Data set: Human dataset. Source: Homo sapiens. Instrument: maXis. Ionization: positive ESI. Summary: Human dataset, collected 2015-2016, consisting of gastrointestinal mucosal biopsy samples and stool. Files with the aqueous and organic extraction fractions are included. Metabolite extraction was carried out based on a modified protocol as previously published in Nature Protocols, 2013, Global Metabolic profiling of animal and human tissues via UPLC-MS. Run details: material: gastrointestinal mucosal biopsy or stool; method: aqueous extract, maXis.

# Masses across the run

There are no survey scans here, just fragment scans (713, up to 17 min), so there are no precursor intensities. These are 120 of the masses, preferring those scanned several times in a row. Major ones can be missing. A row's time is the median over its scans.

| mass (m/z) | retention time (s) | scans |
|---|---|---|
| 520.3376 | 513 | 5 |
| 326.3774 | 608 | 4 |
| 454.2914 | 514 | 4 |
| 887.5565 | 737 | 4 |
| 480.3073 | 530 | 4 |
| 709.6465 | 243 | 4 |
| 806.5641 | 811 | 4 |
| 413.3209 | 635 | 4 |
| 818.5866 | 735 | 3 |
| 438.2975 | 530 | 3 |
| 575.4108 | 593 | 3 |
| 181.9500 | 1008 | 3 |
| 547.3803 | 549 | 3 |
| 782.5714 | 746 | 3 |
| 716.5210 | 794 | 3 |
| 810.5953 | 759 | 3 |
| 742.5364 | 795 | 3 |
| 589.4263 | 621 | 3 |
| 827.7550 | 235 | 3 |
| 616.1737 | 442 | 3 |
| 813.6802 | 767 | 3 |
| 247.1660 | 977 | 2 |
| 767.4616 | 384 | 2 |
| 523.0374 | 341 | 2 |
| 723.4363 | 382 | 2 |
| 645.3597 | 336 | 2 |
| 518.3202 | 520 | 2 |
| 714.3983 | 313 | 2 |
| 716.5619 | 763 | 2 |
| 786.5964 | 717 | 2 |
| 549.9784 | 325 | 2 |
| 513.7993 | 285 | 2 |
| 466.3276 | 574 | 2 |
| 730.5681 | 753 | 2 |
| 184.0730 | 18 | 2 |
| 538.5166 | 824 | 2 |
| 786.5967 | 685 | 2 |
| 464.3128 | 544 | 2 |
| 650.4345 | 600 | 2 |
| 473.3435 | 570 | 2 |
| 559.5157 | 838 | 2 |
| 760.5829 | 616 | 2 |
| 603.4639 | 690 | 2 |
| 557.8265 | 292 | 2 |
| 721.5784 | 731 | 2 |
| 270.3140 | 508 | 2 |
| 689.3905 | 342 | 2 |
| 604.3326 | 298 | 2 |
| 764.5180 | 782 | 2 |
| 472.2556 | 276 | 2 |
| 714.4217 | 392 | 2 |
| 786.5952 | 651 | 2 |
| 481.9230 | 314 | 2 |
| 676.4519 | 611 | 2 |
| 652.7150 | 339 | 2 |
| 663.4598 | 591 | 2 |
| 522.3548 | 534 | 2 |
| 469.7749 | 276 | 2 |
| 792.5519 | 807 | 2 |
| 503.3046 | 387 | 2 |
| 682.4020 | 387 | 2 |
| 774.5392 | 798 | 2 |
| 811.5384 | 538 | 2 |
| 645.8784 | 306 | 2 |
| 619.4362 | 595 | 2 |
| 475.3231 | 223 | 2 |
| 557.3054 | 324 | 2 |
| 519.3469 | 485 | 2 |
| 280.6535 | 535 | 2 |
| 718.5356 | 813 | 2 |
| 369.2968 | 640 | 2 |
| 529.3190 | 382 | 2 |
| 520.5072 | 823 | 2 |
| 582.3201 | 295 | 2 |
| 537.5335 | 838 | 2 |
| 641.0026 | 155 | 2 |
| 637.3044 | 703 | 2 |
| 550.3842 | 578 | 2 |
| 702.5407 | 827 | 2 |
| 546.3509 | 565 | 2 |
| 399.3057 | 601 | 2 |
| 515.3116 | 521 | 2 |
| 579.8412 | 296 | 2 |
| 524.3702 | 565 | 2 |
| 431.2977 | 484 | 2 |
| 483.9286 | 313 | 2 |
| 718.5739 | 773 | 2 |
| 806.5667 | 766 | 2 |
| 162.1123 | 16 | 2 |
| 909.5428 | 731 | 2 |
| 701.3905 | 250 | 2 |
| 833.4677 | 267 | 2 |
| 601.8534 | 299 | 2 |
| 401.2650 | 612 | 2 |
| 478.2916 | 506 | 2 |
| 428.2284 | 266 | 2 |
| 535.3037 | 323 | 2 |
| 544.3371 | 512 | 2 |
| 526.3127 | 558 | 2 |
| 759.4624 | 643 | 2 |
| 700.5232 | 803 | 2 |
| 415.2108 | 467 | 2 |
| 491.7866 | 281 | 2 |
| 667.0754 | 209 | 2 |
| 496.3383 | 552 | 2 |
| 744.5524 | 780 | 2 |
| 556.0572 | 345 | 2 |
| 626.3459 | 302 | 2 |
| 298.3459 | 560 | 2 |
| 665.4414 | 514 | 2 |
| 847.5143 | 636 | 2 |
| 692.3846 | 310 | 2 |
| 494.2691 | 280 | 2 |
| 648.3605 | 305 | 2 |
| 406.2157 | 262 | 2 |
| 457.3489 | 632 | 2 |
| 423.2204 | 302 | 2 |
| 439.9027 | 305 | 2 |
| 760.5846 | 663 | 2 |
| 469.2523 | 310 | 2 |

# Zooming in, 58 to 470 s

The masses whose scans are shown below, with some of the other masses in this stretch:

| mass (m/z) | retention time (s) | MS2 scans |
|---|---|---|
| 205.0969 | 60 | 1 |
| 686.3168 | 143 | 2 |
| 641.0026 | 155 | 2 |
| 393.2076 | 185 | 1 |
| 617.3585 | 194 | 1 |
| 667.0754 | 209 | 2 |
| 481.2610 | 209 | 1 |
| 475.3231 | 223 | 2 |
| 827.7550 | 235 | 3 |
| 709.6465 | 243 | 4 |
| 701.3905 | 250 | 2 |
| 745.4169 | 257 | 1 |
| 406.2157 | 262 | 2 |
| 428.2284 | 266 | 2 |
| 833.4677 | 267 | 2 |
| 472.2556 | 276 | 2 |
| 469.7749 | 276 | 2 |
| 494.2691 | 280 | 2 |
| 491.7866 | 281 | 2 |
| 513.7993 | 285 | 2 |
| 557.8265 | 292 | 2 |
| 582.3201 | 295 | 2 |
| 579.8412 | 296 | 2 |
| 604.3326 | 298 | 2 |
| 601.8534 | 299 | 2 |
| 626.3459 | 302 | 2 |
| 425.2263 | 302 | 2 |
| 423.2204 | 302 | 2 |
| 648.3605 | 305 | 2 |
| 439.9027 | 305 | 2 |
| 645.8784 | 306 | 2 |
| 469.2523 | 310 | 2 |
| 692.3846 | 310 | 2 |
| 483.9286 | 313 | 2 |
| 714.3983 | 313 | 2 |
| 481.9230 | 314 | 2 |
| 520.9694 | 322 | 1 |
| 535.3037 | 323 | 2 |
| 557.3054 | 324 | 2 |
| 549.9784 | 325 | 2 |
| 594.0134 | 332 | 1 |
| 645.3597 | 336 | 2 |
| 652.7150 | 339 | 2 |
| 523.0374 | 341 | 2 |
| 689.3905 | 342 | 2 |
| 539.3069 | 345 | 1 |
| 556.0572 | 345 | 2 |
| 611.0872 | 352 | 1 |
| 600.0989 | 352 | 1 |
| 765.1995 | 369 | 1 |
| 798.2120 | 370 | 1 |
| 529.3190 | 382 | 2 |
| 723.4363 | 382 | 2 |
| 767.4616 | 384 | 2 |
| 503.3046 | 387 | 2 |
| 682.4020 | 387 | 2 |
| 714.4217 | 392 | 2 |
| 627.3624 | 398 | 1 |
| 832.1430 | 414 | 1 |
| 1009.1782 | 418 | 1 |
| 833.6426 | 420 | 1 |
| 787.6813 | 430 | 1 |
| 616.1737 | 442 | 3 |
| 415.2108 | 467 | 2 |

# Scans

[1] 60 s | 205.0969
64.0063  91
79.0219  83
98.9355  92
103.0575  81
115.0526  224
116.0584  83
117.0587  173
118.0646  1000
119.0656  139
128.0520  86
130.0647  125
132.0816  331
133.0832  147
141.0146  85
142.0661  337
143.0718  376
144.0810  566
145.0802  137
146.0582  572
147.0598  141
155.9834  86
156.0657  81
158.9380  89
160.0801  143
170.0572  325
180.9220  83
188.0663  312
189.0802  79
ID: The ion is C11H13N2O2+. A better scan would help confirm this.
Annotated peaks:
144.0810 = C10H10N+ (loss of CH3NO2)
142.0661 = C10H8N+ (loss of CH5NO2)
132.0816 = C9H10N+ (loss of C2H3NO2)
130.0647 = C9H8N+ (loss of C2H5NO2)
118.0646 = C8H8N+ (loss of C3H5NO2)
115.0526 = C9H7+ (loss of C2H6N2O2)
Candidates for C11H12N2O2 [M+H]+, with the chance of each:
Tryptophan, NC(Cc1c[nH]c2ccccc12)C(=O)O (0.31)
not listed (0.69)

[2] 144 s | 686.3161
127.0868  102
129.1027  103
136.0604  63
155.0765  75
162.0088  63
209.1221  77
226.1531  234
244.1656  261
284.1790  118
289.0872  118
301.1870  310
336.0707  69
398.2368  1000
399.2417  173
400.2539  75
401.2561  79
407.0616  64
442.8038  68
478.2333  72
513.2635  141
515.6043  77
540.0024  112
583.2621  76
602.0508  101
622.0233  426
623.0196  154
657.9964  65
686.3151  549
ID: C29H48N7O10S+; most likely C29H47N7O10S as [M+H]+. No structure assigned. A better scan would help confirm this.
Annotated peaks:
686.3151 = C29H48N7O10S+ precursor
407.0616 = C11H15N6O9S+
301.1870 = C13H25N4O4+
244.1656 = C11H22N3O3+
129.1027 = C6H13N2O+
127.0868 = C6H11N2O+
Candidates for C29H47N7O10S [M+H]+, with the chance of each:
CSCCC(NC(C)=O)C(=O)NC(CC(=O)O)C(=O)N1CCCC1C(=O)NCC(=O)N1CCCC1C(=O)NC(CCCCN)C(=O)O (in silico) (0.17)
not listed (0.83)

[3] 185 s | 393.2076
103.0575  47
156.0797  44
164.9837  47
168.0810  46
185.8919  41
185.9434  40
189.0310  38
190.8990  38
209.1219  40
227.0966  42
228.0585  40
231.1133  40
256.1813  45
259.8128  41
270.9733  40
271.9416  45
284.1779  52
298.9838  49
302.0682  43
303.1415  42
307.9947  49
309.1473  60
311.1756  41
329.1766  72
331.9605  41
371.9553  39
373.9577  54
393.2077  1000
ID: The ion is C16H34NaO9+. This ion alone may not settle the call.

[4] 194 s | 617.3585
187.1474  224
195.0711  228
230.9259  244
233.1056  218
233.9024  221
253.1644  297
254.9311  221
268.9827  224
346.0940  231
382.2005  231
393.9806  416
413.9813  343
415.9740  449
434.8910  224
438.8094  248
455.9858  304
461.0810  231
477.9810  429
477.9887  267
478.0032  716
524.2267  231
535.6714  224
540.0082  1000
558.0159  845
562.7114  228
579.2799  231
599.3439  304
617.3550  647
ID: Ion formula probably C26H49N8O9+. A better scan would help confirm this. Much of the strong signal is not assigned to this ion.

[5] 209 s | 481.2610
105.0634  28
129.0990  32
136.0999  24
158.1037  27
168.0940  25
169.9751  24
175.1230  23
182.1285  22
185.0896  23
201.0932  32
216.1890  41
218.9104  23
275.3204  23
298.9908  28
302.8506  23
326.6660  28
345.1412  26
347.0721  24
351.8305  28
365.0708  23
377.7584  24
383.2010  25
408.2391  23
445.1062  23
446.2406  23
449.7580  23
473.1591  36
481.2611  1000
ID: Ion formula probably C20H42NaO11+. This ion alone may not settle the call.

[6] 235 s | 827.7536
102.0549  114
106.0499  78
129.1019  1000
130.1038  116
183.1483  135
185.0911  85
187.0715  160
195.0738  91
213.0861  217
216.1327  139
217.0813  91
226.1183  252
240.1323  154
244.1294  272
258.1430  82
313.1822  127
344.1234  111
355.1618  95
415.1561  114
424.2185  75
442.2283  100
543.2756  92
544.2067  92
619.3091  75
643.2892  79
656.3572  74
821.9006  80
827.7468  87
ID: Low-mass fragments fit 106.0499 C3H8NO3+, 102.0549 C4H8NO2+. No confident formula. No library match.

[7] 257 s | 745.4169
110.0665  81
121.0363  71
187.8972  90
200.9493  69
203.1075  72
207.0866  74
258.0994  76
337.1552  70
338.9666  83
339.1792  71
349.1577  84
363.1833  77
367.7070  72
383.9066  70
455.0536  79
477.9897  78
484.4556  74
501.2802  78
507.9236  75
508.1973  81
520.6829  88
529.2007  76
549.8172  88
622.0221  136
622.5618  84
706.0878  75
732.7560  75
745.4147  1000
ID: Ion formula probably C32H66NaO17+. This ion alone may not settle the call.

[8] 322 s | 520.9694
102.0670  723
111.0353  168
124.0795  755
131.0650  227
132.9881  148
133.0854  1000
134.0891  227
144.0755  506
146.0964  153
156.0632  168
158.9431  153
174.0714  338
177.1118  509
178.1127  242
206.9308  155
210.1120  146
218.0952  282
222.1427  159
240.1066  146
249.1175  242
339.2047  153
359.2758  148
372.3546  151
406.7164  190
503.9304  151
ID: Low-mass fragments fit 146.0964 C10H12N+, 144.0755 C5H10N3O2+. No confident formula. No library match.

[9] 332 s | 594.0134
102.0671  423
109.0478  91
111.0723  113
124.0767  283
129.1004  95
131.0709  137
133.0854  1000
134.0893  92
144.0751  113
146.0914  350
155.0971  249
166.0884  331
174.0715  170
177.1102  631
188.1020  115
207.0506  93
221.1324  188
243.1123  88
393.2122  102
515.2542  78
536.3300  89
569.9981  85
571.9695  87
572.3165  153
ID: Low-mass fragments fit 144.0751 C5H10N3O2+, 124.0767 C7H10NO+. No confident formula. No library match.

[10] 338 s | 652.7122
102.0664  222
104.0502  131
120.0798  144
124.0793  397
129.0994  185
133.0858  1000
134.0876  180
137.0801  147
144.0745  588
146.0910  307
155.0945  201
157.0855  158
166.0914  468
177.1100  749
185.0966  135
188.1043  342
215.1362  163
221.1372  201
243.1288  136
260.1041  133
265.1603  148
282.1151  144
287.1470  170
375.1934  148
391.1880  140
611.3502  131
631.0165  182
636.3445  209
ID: Low-mass fragments fit 146.0910 C5H12N3O2+, 104.0502 C7H6N+. No confident formula. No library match.

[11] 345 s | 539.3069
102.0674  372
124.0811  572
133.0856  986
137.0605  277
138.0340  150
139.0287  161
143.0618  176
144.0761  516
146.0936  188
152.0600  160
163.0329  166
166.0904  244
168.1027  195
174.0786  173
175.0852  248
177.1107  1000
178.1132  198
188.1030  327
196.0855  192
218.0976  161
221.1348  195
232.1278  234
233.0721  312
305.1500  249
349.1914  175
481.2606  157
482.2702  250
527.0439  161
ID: Ion formula probably C24H48N2O9P+. This ion alone may not settle the call.
Annotated peaks:
305.1500 = C14H26O5P+
218.0976 = C16H12N+
177.1107 = C8H17O4+
175.0852 = C10H11N2O+
168.1027 = C9H14NO2+
137.0605 = C8H9O2+
133.0856 = C6H13O3+

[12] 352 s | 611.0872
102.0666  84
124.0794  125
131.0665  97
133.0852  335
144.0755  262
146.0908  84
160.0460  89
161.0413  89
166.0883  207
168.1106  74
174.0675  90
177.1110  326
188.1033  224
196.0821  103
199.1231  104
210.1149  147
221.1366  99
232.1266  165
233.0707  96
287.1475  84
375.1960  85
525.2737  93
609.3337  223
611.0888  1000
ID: Low-mass fragments fit 146.0908 C5H12N3O2+, 144.0755 C5H10N3O2+. No confident formula. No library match.

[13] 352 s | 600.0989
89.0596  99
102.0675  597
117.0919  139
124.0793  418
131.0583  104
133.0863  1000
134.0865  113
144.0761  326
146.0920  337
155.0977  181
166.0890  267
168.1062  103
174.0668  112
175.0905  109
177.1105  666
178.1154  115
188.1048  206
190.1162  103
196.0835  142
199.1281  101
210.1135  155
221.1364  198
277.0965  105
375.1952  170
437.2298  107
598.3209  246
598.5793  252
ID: Low-mass fragments fit 117.0919 C6H13O2+, 89.0596 C4H9O2+. No confident formula. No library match.

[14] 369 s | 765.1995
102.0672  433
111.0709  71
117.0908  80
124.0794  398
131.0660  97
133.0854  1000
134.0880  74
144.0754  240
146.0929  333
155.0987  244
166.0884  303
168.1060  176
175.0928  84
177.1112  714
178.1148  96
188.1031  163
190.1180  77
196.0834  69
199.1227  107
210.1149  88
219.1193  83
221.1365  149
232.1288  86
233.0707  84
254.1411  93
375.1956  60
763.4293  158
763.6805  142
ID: Low-mass fragments fit 144.0754 C5H10N3O2+. No confident formula. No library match.

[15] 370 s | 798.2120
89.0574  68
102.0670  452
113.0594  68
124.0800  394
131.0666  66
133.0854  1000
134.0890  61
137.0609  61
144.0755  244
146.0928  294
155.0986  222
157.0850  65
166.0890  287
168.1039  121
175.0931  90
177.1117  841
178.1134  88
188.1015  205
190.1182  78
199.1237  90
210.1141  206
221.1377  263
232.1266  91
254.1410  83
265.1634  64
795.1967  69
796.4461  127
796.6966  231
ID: Low-mass fragments fit 144.0755 C5H10N3O2+. No confident formula. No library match.

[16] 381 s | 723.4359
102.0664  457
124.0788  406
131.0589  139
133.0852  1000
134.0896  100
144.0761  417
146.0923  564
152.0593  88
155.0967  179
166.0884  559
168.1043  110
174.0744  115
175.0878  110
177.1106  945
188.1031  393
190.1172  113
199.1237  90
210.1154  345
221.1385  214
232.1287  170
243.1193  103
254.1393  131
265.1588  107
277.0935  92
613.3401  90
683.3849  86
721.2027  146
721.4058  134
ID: [M+H]+ of C32H66O17; probably HO-PEG16-OH, OCCOCCOCCOCCOCCOCCOCCOCCOCCOCCOCCOCCOCCOCCOCCOCCO or a near isomer.
Annotated peaks:
265.1588 = C19H21O+
221.1385 = C10H21O5+
177.1106 = C8H17O4+
133.0852 = C6H13O3+
Candidates for C32H66O17 [M+H]+, with the chance of each:
HO-PEG16-OH, OCCOCCOCCOCCOCCOCCOCCOCCOCCOCCOCCOCCOCCOCCOCCOCCO (0.44)
not listed (0.56)

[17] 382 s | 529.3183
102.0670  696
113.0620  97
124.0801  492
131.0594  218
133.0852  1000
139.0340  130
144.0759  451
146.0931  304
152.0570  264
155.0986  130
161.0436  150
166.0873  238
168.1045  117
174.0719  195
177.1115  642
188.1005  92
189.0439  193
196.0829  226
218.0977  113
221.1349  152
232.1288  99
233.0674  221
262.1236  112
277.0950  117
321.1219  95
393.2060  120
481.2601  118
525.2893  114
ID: Ion formula probably C24H49O12+. This ion alone may not settle the call. Much of the strong signal is not assigned to this ion.

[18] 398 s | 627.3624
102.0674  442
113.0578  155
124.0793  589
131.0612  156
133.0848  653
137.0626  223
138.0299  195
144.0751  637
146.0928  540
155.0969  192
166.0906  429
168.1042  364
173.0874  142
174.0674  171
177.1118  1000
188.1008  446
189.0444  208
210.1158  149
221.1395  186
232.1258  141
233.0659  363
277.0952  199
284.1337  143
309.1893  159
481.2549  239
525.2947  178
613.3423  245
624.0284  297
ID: Low-mass fragments fit 144.0751 C5H10N3O2+. No confident formula. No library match.

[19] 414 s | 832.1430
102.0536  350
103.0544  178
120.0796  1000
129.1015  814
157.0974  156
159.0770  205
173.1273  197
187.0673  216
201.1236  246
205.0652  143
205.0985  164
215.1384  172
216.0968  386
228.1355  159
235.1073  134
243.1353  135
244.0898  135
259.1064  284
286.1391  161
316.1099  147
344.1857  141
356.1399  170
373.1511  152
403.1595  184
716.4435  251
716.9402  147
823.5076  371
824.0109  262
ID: Low-mass fragments fit 103.0544 C8H7+, 102.0536 C4H8NO2+. No confident formula. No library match.

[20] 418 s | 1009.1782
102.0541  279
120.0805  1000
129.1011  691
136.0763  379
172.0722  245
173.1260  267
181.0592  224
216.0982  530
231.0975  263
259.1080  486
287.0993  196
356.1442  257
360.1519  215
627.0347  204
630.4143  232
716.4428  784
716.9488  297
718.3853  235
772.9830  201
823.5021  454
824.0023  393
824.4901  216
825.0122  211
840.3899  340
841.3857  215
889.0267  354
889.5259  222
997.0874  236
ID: Low-mass fragments fit 136.0763 C8H10NO+, 120.0805 C8H10N+, 102.0541 C4H8NO2+. No confident formula. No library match.

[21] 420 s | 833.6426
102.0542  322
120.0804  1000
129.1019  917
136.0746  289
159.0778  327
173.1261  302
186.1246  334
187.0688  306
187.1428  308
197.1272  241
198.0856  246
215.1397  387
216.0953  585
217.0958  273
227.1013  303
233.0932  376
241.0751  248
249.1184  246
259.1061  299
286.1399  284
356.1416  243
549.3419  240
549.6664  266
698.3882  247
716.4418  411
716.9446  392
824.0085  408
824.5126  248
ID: Low-mass fragments fit 120.0804 C8H10N+, 102.0542 C4H8NO2+. No confident formula. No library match.

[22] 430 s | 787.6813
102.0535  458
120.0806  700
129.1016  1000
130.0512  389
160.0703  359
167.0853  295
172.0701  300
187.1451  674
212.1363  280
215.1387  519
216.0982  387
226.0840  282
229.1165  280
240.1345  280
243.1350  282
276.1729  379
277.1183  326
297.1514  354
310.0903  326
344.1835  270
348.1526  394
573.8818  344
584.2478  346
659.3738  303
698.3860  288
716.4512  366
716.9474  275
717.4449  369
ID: Low-mass fragments fit 172.0701 C6H10N3O3+, 120.0806 C8H10N+, 102.0535 C4H8NO2+. No confident formula. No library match.

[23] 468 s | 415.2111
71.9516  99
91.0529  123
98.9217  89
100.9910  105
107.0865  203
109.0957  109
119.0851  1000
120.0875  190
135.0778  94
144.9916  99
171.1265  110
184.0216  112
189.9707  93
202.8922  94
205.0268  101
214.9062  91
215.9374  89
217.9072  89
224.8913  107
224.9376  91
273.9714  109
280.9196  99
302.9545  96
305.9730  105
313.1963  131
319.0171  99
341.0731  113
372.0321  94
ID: Ion formula probably C24H31O6+.
Annotated peaks:
119.0851 = C9H11+
107.0865 = C8H11+
91.0529 = C7H7+

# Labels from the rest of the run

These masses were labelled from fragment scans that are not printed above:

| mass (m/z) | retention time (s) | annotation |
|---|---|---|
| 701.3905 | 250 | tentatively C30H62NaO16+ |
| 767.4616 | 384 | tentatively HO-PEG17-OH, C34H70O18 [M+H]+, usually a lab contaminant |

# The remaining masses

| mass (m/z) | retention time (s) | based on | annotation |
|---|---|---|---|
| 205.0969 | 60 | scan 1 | probably C11H13N2O2+ |
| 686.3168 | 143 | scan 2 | probably C29H47N7O10S [M+H]+ |
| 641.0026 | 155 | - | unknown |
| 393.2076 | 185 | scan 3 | probably C16H34NaO9+ |
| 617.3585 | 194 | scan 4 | tentatively C26H49N8O9+ (the spectrum may be mixed) |
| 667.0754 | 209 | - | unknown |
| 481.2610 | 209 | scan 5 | tentatively C20H42NaO11+ |
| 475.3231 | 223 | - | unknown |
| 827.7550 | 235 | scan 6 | unknown |
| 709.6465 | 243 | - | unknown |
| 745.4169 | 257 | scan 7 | tentatively C32H66NaO17+ |
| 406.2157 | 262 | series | likely an ethoxylated polymer, one of a series with steps of C2H4O |
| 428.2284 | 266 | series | likely an ethoxylated polymer, one of a series with steps of C2H4O |
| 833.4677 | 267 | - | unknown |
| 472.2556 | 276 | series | likely an ethoxylated polymer, one of a series with steps of C2H4O |
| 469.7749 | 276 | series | likely an ethoxylated polymer, one of a series with steps of C2H4O |
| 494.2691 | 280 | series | likely an ethoxylated polymer, one of a series with steps of C2H4O |
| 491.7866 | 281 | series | likely an ethoxylated polymer, one of a series with steps of C2H4O |
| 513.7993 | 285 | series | likely an ethoxylated polymer, one of a series with steps of C2H4O |
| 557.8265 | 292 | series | likely an ethoxylated polymer, one of a series with steps of C2H4O |
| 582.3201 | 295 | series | likely an ethoxylated polymer, one of a series with steps of C2H4O |
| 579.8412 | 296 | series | likely an ethoxylated polymer, one of a series with steps of C2H4O |
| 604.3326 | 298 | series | likely an ethoxylated polymer, one of a series with steps of C2H4O |
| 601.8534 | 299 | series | likely an ethoxylated polymer, one of a series with steps of C2H4O |
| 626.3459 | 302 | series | likely an ethoxylated polymer, one of a series with steps of C2H4O |
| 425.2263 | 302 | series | likely an ethoxylated polymer, one of a series with steps of C2H4O |
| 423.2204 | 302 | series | likely an ethoxylated polymer, one of a series with steps of C2H4O |
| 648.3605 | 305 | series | likely an ethoxylated polymer, one of a series with steps of C2H4O |
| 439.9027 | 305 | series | likely an ethoxylated polymer, one of a series with steps of C2H4O |
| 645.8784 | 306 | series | likely an ethoxylated polymer, one of a series with steps of C2H4O |
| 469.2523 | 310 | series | likely an ethoxylated polymer, one of a series with steps of C2H4O |
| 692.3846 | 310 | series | likely an ethoxylated polymer, one of a series with steps of C2H4O |
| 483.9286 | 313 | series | likely an ethoxylated polymer, one of a series with steps of C2H4O |
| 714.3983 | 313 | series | likely an ethoxylated polymer, one of a series with steps of C2H4O |
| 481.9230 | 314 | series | likely an ethoxylated polymer, one of a series with steps of C2H4O |
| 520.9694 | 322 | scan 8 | unknown |
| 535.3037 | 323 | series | likely an ethoxylated polymer, one of a series with steps of C2H4O |
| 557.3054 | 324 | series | likely an ethoxylated polymer, one of a series with steps of C2H4O |
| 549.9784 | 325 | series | likely an ethoxylated polymer, one of a series with steps of C2H4O |
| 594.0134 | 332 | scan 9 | unknown |
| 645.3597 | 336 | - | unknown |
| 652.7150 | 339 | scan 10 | unknown |
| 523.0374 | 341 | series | likely an ethoxylated polymer, one of a series with steps of C2H4O |
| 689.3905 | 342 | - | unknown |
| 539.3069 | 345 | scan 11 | tentatively C24H48N2O9P+ |
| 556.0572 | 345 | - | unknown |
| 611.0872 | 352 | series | likely an ethoxylated polymer, one of a series with steps of C2H4O |
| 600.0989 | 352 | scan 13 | unknown |
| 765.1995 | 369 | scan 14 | unknown |
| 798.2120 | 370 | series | likely an ethoxylated polymer, one of a series with steps of C2H4O |
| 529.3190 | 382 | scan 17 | tentatively C24H49O12+ (the spectrum may be mixed) |
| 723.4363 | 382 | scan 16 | likely HO-PEG16-OH or an isomer, C32H66O17 [M+H]+, usually a lab contaminant |
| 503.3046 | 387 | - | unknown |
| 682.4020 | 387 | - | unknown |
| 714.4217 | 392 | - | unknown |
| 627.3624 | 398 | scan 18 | unknown |
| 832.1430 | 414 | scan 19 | unknown |
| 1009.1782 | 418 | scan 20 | unknown |
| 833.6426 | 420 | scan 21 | unknown |
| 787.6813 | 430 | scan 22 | unknown |
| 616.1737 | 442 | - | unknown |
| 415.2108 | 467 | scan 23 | tentatively C24H31O6+ |